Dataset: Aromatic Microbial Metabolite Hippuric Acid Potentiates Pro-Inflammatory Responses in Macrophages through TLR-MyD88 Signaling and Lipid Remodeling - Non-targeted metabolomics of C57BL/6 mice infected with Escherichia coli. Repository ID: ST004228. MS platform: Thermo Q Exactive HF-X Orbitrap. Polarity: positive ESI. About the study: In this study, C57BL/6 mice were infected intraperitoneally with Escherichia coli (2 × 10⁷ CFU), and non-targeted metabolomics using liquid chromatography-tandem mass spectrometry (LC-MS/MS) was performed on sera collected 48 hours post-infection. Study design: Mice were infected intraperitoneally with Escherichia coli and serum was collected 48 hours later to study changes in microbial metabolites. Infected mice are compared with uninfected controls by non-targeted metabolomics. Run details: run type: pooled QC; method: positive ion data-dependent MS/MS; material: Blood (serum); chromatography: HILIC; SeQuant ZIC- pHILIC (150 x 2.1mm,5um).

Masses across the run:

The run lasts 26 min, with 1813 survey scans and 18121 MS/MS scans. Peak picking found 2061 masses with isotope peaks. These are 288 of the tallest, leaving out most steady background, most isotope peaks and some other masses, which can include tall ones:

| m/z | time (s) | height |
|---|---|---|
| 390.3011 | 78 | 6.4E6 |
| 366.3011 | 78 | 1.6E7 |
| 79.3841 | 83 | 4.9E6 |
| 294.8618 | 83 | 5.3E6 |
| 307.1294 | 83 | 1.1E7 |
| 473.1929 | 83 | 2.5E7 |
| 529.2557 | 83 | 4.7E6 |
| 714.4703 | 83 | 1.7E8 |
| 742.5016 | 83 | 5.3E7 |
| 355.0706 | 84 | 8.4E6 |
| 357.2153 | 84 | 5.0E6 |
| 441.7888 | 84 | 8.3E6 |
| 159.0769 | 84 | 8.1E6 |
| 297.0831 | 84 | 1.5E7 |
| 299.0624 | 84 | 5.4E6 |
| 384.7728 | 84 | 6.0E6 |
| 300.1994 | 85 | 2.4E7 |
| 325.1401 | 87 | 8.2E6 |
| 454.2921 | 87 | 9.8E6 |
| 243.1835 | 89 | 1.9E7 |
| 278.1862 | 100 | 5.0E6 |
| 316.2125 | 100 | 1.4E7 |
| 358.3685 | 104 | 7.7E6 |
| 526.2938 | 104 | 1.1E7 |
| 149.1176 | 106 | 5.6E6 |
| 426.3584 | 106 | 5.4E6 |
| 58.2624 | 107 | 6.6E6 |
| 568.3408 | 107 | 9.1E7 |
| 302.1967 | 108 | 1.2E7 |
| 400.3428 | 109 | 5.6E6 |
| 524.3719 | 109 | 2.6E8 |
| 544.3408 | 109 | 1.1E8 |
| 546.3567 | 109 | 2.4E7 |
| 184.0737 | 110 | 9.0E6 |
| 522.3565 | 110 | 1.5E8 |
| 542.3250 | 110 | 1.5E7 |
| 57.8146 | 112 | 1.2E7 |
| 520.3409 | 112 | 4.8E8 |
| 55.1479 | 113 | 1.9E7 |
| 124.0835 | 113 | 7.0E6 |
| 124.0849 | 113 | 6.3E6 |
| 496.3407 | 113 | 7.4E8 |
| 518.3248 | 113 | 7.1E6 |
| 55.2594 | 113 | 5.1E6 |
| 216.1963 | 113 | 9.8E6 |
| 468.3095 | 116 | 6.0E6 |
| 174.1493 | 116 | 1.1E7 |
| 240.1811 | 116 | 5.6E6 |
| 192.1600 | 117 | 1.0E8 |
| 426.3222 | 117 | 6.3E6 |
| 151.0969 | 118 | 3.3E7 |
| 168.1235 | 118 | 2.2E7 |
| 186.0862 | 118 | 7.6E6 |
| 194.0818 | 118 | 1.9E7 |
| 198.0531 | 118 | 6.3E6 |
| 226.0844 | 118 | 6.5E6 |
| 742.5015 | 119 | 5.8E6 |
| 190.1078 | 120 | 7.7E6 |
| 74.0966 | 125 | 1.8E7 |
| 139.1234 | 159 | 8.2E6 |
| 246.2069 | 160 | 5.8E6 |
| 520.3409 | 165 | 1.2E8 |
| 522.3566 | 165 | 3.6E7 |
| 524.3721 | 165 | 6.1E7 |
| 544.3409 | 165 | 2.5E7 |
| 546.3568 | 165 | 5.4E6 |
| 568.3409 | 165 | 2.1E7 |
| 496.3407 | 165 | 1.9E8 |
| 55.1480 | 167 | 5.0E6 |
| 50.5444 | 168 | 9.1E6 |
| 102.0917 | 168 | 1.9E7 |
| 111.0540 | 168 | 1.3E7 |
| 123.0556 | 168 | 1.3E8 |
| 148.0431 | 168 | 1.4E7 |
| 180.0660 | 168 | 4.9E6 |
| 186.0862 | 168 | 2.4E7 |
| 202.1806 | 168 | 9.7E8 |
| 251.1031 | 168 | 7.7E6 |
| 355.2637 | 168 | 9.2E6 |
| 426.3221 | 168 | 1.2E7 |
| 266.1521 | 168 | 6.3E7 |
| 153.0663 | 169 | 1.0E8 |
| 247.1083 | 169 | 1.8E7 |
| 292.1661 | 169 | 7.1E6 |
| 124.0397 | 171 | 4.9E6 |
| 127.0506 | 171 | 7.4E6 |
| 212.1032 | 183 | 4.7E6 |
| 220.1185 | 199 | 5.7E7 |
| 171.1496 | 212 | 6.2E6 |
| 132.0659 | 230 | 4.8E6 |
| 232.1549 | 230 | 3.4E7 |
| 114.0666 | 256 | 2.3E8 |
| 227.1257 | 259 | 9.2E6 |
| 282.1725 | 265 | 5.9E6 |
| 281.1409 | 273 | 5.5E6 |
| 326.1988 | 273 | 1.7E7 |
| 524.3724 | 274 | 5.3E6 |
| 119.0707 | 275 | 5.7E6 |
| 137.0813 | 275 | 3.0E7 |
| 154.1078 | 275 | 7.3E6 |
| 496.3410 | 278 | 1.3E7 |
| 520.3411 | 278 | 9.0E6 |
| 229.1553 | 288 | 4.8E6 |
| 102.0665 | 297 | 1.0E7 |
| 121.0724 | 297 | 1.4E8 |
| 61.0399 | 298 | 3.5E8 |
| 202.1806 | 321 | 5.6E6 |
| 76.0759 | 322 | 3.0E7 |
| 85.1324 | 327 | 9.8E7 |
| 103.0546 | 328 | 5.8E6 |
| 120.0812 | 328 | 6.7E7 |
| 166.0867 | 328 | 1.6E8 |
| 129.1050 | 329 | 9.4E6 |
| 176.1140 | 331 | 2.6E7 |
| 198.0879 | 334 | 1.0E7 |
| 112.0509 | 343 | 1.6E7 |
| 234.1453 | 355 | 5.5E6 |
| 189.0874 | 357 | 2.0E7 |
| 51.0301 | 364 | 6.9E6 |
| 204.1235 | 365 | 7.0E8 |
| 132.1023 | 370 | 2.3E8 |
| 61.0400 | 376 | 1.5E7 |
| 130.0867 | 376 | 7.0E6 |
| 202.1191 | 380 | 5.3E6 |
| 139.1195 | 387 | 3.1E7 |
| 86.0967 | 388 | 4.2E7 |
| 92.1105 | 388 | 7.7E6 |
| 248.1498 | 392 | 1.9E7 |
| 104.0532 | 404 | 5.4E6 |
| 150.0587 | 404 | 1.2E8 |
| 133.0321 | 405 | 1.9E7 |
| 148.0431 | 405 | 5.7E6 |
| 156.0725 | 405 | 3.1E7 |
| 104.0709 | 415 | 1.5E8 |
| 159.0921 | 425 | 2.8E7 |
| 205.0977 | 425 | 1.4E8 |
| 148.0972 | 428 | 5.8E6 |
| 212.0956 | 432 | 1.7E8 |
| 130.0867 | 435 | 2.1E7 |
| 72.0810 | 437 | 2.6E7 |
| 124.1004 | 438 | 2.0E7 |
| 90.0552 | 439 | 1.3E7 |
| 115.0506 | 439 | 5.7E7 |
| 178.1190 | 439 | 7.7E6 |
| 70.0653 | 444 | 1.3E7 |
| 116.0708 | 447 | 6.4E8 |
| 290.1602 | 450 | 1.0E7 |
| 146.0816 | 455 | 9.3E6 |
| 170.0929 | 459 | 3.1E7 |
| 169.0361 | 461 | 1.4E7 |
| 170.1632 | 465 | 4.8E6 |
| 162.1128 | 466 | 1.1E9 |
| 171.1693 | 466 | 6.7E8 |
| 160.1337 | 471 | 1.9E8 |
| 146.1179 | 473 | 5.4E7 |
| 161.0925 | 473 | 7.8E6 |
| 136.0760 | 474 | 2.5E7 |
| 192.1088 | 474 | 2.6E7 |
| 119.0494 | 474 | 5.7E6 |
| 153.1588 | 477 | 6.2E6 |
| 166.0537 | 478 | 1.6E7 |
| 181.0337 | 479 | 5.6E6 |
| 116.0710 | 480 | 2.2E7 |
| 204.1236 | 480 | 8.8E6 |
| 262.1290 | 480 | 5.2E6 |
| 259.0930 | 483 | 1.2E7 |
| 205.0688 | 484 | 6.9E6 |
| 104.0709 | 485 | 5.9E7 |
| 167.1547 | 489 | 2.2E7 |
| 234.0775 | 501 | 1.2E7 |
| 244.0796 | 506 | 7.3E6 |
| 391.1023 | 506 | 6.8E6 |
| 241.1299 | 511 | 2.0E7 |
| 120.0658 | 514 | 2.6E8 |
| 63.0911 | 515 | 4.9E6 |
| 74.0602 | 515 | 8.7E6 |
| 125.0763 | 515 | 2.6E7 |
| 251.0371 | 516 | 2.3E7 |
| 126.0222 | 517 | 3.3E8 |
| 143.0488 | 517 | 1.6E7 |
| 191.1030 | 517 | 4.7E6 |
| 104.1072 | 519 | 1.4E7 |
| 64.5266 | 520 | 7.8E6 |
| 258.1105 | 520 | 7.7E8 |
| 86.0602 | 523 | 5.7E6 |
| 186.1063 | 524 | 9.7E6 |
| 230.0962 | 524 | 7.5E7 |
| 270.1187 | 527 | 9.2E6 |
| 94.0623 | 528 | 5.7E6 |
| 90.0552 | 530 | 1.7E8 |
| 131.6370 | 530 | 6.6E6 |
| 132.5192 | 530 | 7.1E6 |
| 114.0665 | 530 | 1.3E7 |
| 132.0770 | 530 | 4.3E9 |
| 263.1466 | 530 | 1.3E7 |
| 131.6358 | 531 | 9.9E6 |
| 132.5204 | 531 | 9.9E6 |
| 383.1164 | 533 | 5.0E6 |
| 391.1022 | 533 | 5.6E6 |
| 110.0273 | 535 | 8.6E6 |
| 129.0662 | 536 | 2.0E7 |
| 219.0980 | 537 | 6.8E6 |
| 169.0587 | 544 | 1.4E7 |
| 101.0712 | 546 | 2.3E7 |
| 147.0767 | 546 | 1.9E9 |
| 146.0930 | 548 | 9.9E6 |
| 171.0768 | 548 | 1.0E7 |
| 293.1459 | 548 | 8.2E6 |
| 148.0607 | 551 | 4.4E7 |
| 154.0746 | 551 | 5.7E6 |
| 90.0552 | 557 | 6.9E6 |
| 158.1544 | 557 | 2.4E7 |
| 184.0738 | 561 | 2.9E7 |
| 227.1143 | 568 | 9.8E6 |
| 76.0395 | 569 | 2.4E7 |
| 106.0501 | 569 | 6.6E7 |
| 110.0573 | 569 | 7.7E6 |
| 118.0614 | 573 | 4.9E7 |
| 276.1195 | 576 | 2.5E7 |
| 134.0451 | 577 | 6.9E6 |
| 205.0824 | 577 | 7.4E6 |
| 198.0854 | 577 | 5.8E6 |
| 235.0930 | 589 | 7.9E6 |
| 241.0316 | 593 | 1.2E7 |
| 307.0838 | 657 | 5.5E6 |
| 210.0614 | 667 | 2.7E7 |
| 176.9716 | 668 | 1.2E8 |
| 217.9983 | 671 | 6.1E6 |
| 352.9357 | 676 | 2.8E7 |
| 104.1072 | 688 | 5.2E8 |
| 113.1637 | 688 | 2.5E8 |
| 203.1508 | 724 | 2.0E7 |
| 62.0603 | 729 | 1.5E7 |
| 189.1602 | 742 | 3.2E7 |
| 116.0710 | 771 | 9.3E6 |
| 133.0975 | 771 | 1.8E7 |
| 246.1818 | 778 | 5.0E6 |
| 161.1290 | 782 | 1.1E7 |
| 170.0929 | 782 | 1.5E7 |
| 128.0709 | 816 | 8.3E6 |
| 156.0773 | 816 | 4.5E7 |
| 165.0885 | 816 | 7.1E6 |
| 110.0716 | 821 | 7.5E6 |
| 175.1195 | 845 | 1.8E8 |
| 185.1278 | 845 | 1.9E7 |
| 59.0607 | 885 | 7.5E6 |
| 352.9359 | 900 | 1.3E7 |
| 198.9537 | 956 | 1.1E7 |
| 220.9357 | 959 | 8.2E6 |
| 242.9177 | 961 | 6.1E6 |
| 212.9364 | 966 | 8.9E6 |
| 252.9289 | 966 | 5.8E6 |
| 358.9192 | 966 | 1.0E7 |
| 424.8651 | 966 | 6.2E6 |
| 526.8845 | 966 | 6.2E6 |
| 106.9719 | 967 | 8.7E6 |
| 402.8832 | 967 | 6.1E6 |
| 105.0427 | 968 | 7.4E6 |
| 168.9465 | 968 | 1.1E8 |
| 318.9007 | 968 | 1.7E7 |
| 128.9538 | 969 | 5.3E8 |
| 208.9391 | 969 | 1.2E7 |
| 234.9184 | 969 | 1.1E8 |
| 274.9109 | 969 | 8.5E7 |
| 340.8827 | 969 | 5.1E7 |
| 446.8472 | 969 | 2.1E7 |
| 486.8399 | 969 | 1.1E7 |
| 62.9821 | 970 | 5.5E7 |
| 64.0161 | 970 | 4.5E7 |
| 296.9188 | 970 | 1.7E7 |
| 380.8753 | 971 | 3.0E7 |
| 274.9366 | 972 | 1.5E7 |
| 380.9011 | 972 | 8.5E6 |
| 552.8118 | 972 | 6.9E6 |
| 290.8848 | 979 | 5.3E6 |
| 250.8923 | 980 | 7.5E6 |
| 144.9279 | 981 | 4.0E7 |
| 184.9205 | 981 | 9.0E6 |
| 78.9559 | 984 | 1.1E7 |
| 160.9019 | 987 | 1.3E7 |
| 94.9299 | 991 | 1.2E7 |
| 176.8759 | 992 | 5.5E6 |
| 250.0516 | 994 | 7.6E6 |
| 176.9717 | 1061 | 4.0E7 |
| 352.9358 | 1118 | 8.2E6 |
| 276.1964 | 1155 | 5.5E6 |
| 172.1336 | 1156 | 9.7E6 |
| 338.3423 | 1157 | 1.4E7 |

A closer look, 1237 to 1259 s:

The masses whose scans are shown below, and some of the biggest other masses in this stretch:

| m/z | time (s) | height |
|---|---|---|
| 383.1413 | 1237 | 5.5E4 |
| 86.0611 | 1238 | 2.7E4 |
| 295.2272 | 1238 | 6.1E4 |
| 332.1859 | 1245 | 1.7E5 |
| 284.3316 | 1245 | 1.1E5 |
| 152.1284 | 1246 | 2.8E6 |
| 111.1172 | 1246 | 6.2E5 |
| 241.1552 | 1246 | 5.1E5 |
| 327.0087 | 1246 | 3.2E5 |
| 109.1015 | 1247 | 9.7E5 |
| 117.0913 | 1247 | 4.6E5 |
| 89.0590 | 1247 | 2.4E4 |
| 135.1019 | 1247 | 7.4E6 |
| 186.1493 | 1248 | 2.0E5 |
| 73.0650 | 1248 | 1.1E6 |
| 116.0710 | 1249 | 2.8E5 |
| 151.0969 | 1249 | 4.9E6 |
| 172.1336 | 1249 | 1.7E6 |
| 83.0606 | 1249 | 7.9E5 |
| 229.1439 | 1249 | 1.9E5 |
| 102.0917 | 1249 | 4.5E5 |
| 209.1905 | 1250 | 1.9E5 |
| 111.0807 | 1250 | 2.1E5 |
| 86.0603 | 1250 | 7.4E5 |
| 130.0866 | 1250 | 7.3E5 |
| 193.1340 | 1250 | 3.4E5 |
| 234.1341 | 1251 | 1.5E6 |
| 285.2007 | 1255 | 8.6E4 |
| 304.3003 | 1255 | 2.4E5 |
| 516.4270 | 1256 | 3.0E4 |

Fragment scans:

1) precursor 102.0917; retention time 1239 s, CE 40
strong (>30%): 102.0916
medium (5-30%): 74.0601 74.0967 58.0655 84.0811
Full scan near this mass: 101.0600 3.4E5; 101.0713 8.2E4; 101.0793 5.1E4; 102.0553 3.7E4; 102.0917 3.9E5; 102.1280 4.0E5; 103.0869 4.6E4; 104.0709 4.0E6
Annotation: Ion formula C5H12NO+; adduct and structure open. Estimated probability 1.00.
Fragment ions:
58.0655 C3H8N+ (loss of C2H4O)
74.0601 C3H8NO+ (loss of C2H4)
74.0967 C4H12N+ (loss of CO)
84.0811 C5H10N+ (loss of H2O)
102.0916 precursor

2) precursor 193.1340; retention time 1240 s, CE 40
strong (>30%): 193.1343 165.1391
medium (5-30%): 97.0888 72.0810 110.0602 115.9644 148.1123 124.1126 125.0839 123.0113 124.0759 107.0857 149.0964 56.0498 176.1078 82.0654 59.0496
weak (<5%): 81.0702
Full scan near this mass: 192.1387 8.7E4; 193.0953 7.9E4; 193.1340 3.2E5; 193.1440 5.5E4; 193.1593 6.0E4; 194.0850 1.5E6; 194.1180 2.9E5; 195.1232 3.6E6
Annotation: Ion formula C11H17N2O+; adduct and structure open. Estimated probability 0.94.
Fragment ions:
56.0498 C3H6N+ (loss of C8H11NO)
59.0496 C3H7O+ (loss of C8H10N2)
72.0810 C4H10N+ (loss of C7H7NO)
81.0702 C6H9+ (loss of C5H8N2O)
82.0654 C5H8N+ (loss of C6H9NO)
107.0857 C8H11+ (loss of C3H6N2O)
110.0602 C6H8NO+ (loss of C5H9N)
124.0759 C7H10NO+ (loss of C4H7N)
124.1126 C8H14N+ (loss of C3H3NO)
148.1123 C10H14N+ (loss of CH3NO)
149.0964 C10H13O+ (loss of CH4N2)
165.1391 C10H17N2+ (loss of CO)
176.1078 C11H14NO+ (loss of NH3)
193.1343 precursor

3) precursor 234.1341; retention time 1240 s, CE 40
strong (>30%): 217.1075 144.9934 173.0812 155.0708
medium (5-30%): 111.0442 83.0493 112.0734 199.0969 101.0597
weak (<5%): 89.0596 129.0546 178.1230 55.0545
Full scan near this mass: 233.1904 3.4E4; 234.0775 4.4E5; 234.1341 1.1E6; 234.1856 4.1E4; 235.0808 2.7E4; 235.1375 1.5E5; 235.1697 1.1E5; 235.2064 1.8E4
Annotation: Ion formula C10H20NO5+; adduct and structure open. Estimated probability 1.00.
Fragment ions:
55.0545 C4H7+ (loss of C6H13NO5)
83.0493 C5H7O+ (loss of C5H13NO4)
89.0596 C4H9O2+ (loss of C6H11NO3)
101.0597 C5H9O2+ (loss of C5H11NO3)
111.0442 C6H7O2+
129.0546 C6H9O3+ (loss of C4H11NO2)
155.0708 C8H11O3+
173.0812 C8H13O4+ (loss of C2H7NO)
199.0969 C10H15O4+ (loss of H2O + NH3)
217.1075 C10H17O5+ (loss of NH3)

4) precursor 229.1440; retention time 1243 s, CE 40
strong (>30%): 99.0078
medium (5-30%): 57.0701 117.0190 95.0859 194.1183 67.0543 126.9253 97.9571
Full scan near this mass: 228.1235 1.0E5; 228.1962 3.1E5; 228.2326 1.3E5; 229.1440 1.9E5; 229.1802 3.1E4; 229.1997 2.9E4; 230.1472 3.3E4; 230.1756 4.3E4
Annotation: C12H21O4+; most likely C12H20O4 as [M+H]+. No structure assigned. Estimated probability 0.97. Likely class: Fatty Acyls.
Fragment ions:
57.0701 C4H9+ (loss of C8H12O4)
67.0543 C5H7+ (loss of C7H14O4)
95.0859 C7H11+ (loss of C5H10O4)
99.0078 C4H3O3+ (loss of C8H18O)
117.0190 C4H5O4+ (loss of C8H16)
Ranked candidates for C12H20O4 [M+H]+:
bis(2-methylpropyl) (E)-but-2-enedioate, CC(C)COC(=O)C=CC(=O)OCC(C)C: 0.19
Dibutyl maleate, CCCCOC(=O)C=CC(=O)OCCCC: 0.10
bis(2-methylpropyl) 2-methylidenepropanedioate, C=C(C(=O)OCC(C)C)C(=O)OCC(C)C: 0.04
other: 0.67

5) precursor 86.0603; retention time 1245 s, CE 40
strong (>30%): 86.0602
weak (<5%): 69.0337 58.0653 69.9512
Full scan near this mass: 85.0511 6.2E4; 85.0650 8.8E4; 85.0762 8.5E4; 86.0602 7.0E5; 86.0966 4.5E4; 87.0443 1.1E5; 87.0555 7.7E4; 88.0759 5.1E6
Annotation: Ion formula C4H8NO+; adduct and structure open. May be an in-source fragment. Estimated probability 1.00.
Fragment ions:
58.0653 C3H8N+ (loss of CO)
69.0337 C4H5O+ (loss of NH3)
86.0602 precursor

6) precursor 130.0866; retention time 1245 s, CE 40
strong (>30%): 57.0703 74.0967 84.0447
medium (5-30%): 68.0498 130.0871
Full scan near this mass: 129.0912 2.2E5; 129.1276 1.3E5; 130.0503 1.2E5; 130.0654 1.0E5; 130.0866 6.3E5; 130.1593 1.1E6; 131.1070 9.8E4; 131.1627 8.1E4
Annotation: C6H12NO2+; most likely C6H11NO2 as [M+H]+. No structure assigned. Estimated probability 0.94.
Fragment ions:
57.0703 C4H9+ (loss of C2H3NO2)
68.0498 C4H6N+ (loss of C2H6O2)
74.0967 C4H12N+ (loss of C2O2)
84.0447 C4H6NO+ (loss of C2H6O)
130.0871 precursor
Ranked candidates for C6H11NO2 [M+H]+:
Pipecolic acid, O=C(O)C1CCCCN1: 0.37
N-(2-methylpropyl)-2-oxoacetamide, CC(C)CNC(=O)C=O: 0.04
other: 0.59

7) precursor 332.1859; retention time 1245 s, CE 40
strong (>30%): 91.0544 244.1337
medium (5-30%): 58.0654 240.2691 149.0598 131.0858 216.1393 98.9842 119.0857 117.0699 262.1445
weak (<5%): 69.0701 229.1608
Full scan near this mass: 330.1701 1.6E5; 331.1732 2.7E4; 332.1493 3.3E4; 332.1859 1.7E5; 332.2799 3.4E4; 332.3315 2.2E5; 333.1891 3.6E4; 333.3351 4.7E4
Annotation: Ion formula C19H26NO4+; adduct and structure open. Estimated probability 0.95.
Fragment ions:
58.0654 C3H8N+
91.0544 C7H7+
117.0699 C9H9+
119.0857 C9H11+
131.0858 C10H11+
149.0598 C9H9O2+ (loss of C10H17NO2)
216.1393 C14H18NO+ (loss of C5H8O3)
244.1337 C15H18NO2+ (loss of C4H8O2)
262.1445 C15H20NO3+ (loss of C4H6O)

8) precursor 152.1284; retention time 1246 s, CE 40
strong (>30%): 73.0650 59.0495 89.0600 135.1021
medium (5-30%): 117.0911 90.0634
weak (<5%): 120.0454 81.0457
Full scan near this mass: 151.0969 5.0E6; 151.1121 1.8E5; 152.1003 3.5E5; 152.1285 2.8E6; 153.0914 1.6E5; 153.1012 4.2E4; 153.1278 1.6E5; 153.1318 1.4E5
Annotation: C6H18NO3+; most likely C6H14O3 as [M+NH4]+. No structure assigned. Estimated probability 0.97. Likely class: Organooxygen compounds.
Fragment ions:
59.0495 C3H7O+
73.0650 C4H9O+
89.0600 C4H9O2+
117.0911 C6H13O2+ (loss of H2O + NH3)
135.1021 C6H15O3+ (loss of NH3)
Ranked candidates for C6H14O3 [M+NH4]+:
2-(2-Ethoxyethoxy)ethanol, CCOCCOCCO: 0.60
other: 0.40

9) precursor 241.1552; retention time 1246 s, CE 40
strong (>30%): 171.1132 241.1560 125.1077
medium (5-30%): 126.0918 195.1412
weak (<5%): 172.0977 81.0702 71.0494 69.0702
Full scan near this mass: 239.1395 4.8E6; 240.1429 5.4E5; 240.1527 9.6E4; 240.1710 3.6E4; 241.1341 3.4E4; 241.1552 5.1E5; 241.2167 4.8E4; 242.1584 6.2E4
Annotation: Ion formula C12H21N2O3+; adduct and structure open. Estimated probability 0.91. Likely class: Carboxylic acids and derivatives.
Fragment ions:
125.1077 C7H13N2+ (loss of C5H8O3)
126.0918 C7H12NO+ (loss of C5H9NO2)
171.1132 C8H15N2O2+ (loss of C4H6O)
241.1560 precursor

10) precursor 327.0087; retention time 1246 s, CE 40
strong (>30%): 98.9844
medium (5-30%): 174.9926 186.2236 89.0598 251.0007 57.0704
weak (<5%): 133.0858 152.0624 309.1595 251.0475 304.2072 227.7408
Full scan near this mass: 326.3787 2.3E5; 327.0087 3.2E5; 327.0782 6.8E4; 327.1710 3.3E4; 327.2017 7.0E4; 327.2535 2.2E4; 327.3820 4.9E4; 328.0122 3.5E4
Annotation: Ion formula C9H19Cl3O4P+; adduct and structure open. Estimated probability 0.98. Likely class: Organic phosphoric acids and derivatives.
Fragment ions:
57.0704 C4H9+
Ranked candidates for C9H18Cl3O4P [M+H]+:
Tris(1-chloro-2-propyl)phosphate, CC(CCl)OP(=O)(OC(C)CCl)OC(C)CCl: 0.28
bis(1-chloropropan-2-yl) 2-chloropropyl phosphate, CC(Cl)COP(=O)(OC(C)CCl)OC(C)CCl: 0.05
Tris(2-chloropropyl) phosphate, CC(Cl)COP(=O)(OCC(C)Cl)OCC(C)Cl: 0.04
other: 0.63

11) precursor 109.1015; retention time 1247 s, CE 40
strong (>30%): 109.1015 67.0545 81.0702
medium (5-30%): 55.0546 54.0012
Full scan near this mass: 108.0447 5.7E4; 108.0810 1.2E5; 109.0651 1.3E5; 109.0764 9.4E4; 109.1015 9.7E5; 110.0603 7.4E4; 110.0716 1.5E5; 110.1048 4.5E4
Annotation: Ion formula C8H13+; adduct and structure open. Estimated probability 1.00.
Fragment ions:
55.0546 C4H7+ (loss of C4H6)
67.0545 C5H7+ (loss of C3H6)
81.0702 C6H9+ (loss of C2H4)
109.1015 precursor

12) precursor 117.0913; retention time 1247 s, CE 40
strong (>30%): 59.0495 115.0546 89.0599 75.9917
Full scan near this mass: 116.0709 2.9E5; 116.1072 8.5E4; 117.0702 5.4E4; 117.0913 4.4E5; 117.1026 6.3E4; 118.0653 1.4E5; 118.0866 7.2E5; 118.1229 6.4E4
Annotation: Ion formula C6H13O2+; adduct and structure open. May be an in-source fragment. Estimated probability 0.99.
Fragment ions:
59.0495 C3H7O+ (loss of C3H6O)
89.0599 C4H9O2+ (loss of C2H4)

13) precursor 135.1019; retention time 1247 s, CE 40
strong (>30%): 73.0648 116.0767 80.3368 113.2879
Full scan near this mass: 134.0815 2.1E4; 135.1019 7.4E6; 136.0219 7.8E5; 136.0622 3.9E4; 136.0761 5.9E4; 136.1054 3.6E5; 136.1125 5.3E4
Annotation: Ion formula C6H15O3+; adduct and structure open. Another ion of the same compound would help confirm this. Much of the strong signal is not assigned to this ion.

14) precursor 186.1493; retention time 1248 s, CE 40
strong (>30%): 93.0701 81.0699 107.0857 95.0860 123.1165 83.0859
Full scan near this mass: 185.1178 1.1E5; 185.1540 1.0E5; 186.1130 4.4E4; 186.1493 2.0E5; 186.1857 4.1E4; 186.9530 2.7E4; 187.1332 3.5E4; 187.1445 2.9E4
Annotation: Ion formula C10H20NO2+; adduct and structure open. Estimated probability 1.00.
Fragment ions:
81.0699 C6H9+ (loss of C4H11NO2)
83.0859 C6H11+ (loss of C4H9NO2)
93.0701 C7H9+
95.0860 C7H11+ (loss of C3H9NO2)
107.0857 C8H11+
123.1165 C9H15+ (loss of CH5NO2)

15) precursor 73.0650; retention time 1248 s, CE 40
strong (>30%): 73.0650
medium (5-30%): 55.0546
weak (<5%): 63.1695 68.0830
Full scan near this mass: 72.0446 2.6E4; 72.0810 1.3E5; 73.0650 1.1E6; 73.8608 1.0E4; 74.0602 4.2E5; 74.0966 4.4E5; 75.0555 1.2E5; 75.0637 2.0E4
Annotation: Ion formula C4H9O+; adduct and structure open. May be an in-source fragment.

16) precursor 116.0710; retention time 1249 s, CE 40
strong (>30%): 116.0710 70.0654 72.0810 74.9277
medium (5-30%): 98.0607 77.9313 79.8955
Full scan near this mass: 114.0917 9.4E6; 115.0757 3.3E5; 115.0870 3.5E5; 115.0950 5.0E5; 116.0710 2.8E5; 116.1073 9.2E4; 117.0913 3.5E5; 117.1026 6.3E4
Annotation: Ion formula C5H10NO2+; adduct and structure open. Estimated probability 0.99.
Fragment ions:
70.0654 C4H8N+ (loss of CH2O2)
72.0810 C4H10N+ (loss of CO2)
98.0607 C5H8NO+ (loss of H2O)
116.0710 precursor
Ranked candidates for C5H9NO2 [M+H]+:
2-hydroxy-3-methylbut-3-enamide, C=C(C)C(O)C(N)=O: 0.12
3-amino-4,4-dimethyloxetan-2-one, CC1(C)OC(=O)C1N: 0.04
Proline, O=C(O)C1CCCN1: 0.03
other: 0.81

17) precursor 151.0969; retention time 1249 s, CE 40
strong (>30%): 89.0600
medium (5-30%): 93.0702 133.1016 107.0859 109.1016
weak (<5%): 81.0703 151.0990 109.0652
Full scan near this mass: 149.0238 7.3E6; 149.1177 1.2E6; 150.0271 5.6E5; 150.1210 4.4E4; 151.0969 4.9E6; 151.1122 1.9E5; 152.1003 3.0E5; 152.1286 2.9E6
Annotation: Tentatively Triethylene glycol, OCCOCCOCCO or a related isomer (C6H14O4, [M+H]+). Estimated probability 0.51. Likely class: Organooxygen compounds.
Fragment ions:
89.0600 C4H9O2+ (loss of C2H6O2)
Ranked candidates for C6H14O4 [M+H]+:
Triethylene glycol, OCCOCCOCCO: 0.46
other: 0.54

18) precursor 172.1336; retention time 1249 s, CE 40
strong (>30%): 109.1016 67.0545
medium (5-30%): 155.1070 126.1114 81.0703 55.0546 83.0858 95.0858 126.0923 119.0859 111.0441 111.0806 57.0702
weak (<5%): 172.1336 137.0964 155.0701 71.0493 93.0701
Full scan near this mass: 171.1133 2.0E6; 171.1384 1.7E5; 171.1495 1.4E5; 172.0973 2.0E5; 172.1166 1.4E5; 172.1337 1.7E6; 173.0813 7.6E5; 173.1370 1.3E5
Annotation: Ion formula C9H18NO2+; adduct and structure open. Estimated probability 1.00.
Fragment ions:
55.0546 C4H7+ (loss of C5H11NO2)
57.0702 C4H9+ (loss of C5H9NO2)
67.0545 C5H7+ (loss of C4H11NO2)
81.0703 C6H9+ (loss of C3H9NO2)
83.0858 C6H11+ (loss of C3H7NO2)
95.0858 C7H11+ (loss of C2H7NO2)
109.1016 C8H13+ (loss of CH5NO2)
111.0806 C7H11O+ (loss of C2H7NO)
119.0859 C9H11+ (loss of 2 H2O + NH3)
137.0964 C9H13O+ (loss of H2O + NH3)
155.1070 C9H15O2+ (loss of NH3)
172.1336 precursor

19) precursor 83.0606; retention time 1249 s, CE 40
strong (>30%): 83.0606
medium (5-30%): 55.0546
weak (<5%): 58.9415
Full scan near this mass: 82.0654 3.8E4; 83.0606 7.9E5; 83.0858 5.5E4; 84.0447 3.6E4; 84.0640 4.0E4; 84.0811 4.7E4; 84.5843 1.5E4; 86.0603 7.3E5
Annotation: Ion formula C4H7N2+; adduct and structure open. A better scan would help confirm this.

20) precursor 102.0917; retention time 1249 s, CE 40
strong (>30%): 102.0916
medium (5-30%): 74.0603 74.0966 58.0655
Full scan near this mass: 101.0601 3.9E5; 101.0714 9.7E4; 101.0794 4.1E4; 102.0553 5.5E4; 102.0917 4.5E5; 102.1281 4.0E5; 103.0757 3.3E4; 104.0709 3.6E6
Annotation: Ion formula C5H12NO+; adduct and structure open. Estimated probability 1.00. Likely class: Carboxylic acids and derivatives.
Fragment ions:
58.0655 C3H8N+ (loss of C2H4O)
74.0603 C3H8NO+ (loss of C2H4)
74.0966 C4H12N+ (loss of CO)
102.0916 precursor

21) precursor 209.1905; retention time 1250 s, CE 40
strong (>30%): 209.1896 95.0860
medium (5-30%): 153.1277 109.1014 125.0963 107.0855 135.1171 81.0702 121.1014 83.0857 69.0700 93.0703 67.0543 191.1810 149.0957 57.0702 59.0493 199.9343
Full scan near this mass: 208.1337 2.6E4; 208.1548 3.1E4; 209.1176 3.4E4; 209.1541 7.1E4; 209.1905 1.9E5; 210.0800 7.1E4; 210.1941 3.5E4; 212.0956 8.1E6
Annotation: Ion formula C14H25O+; adduct and structure open. Estimated probability 1.00.
Fragment ions:
57.0702 C4H9+ (loss of C10H16O)
59.0493 C3H7O+ (loss of C11H18)
67.0543 C5H7+ (loss of C9H18O)
69.0700 C5H9+ (loss of C9H16O)
81.0702 C6H9+ (loss of C8H16O)
83.0857 C6H11+ (loss of C8H14O)
93.0703 C7H9+ (loss of C7H16O)
95.0860 C7H11+ (loss of C7H14O)
107.0855 C8H11+ (loss of C6H14O)
109.1014 C8H13+ (loss of C6H12O)
121.1014 C9H13+ (loss of C5H12O)
125.0963 C8H13O+ (loss of C6H12)
135.1171 C10H15+ (loss of C4H10O)
153.1277 C10H17O+ (loss of C4H8)
209.1896 precursor

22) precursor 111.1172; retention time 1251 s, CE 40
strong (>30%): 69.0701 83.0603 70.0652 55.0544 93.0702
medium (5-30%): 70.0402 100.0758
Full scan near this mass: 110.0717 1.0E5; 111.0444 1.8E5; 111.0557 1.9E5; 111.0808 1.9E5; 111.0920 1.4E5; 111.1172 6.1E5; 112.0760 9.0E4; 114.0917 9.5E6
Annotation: Neutral losses: C3H6 to 69.0701, C4H8 to 55.0544. Small ions: 69.0701 C5H9+, 55.0544 C4H7+. The spectrum may be mixed.

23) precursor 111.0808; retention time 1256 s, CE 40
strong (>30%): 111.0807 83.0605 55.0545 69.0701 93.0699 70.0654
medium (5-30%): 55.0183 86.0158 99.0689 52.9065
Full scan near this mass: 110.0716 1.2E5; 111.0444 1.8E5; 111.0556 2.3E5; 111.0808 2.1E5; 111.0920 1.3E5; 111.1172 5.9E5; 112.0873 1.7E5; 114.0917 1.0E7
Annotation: Neutral losses: H2O to 93.0699, C2H2O to 69.0701. Small ions: 93.0699 C7H9+, 83.0605 C4H7N2+, 70.0654 C4H8N+, 69.0701 C5H9+, 55.0545 C4H7+, 55.0183 C3H3O+. Possible markers: 70.0654 (proline immonium). The spectrum may be mixed.

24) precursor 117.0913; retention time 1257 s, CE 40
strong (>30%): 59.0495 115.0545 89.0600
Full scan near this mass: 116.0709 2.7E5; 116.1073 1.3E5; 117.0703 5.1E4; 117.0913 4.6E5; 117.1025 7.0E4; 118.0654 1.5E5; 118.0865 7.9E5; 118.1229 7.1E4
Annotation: Ion formula C6H13O2+; adduct and structure open. May be an in-source fragment. Estimated probability 0.99.
Fragment ions:
59.0495 C3H7O+ (loss of C3H6O)
89.0600 C4H9O2+ (loss of C2H4)

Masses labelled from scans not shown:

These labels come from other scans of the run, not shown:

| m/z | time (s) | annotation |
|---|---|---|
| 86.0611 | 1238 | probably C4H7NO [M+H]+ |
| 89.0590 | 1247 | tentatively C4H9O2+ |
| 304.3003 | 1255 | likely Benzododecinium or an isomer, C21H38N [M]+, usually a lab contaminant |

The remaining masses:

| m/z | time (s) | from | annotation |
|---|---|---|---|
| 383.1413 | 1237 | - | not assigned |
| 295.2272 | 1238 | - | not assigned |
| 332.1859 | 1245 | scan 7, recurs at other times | C19H26NO4+ (perhaps background, or a peak's tail) |
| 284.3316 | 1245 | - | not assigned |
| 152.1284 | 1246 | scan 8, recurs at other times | probably C6H14O3 [M+NH4]+ (perhaps background, or a peak's tail) |
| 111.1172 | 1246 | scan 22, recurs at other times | not assigned (perhaps background, or a peak's tail) |
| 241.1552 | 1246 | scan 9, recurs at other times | C12H21N2O3+ (perhaps background, or a peak's tail) |
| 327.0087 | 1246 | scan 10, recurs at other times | C9H19Cl3O4P+ (perhaps background, or a peak's tail) |
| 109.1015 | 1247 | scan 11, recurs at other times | C8H13+ (perhaps background, or a peak's tail) |
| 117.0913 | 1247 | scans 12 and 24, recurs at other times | C6H13O2+ (perhaps background, or a peak's tail) |
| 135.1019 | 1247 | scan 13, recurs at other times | probably C6H15O3+ (the spectrum may be mixed) (perhaps background, or a peak's tail) |
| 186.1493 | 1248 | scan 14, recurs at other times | C10H20NO2+ (perhaps background, or a peak's tail) |
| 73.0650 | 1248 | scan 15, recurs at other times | probably C4H9O+ (perhaps background, or a peak's tail) |
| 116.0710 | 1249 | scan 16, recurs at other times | C5H10NO2+ (perhaps background, or a peak's tail) |
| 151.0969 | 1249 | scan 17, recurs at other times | tentatively Triethylene glycol or an isomer, C6H14O4 [M+H]+, usually a lab contaminant (perhaps background, or a peak's tail) |
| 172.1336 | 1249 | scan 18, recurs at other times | C9H18NO2+ (perhaps background, or a peak's tail) |
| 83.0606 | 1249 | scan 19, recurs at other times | probably C4H7N2+ (perhaps background, or a peak's tail) |
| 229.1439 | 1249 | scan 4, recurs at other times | probably C12H20O4 [M+H]+ (perhaps background, or a peak's tail) |
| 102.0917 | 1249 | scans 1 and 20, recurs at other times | C5H12NO+ (perhaps background, or a peak's tail) |
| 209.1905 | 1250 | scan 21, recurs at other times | C14H25O+ (perhaps background, or a peak's tail) |
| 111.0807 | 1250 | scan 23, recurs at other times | not assigned (perhaps background, or a peak's tail) |
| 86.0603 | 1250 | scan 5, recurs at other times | C4H8NO+ (perhaps background, or a peak's tail) |
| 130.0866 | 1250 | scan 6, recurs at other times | probably C6H11NO2 [M+H]+ (perhaps background, or a peak's tail) |
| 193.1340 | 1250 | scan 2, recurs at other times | C11H17N2O+ (perhaps background, or a peak's tail) |
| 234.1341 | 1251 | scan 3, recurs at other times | C10H20NO5+ (perhaps background, or a peak's tail) |
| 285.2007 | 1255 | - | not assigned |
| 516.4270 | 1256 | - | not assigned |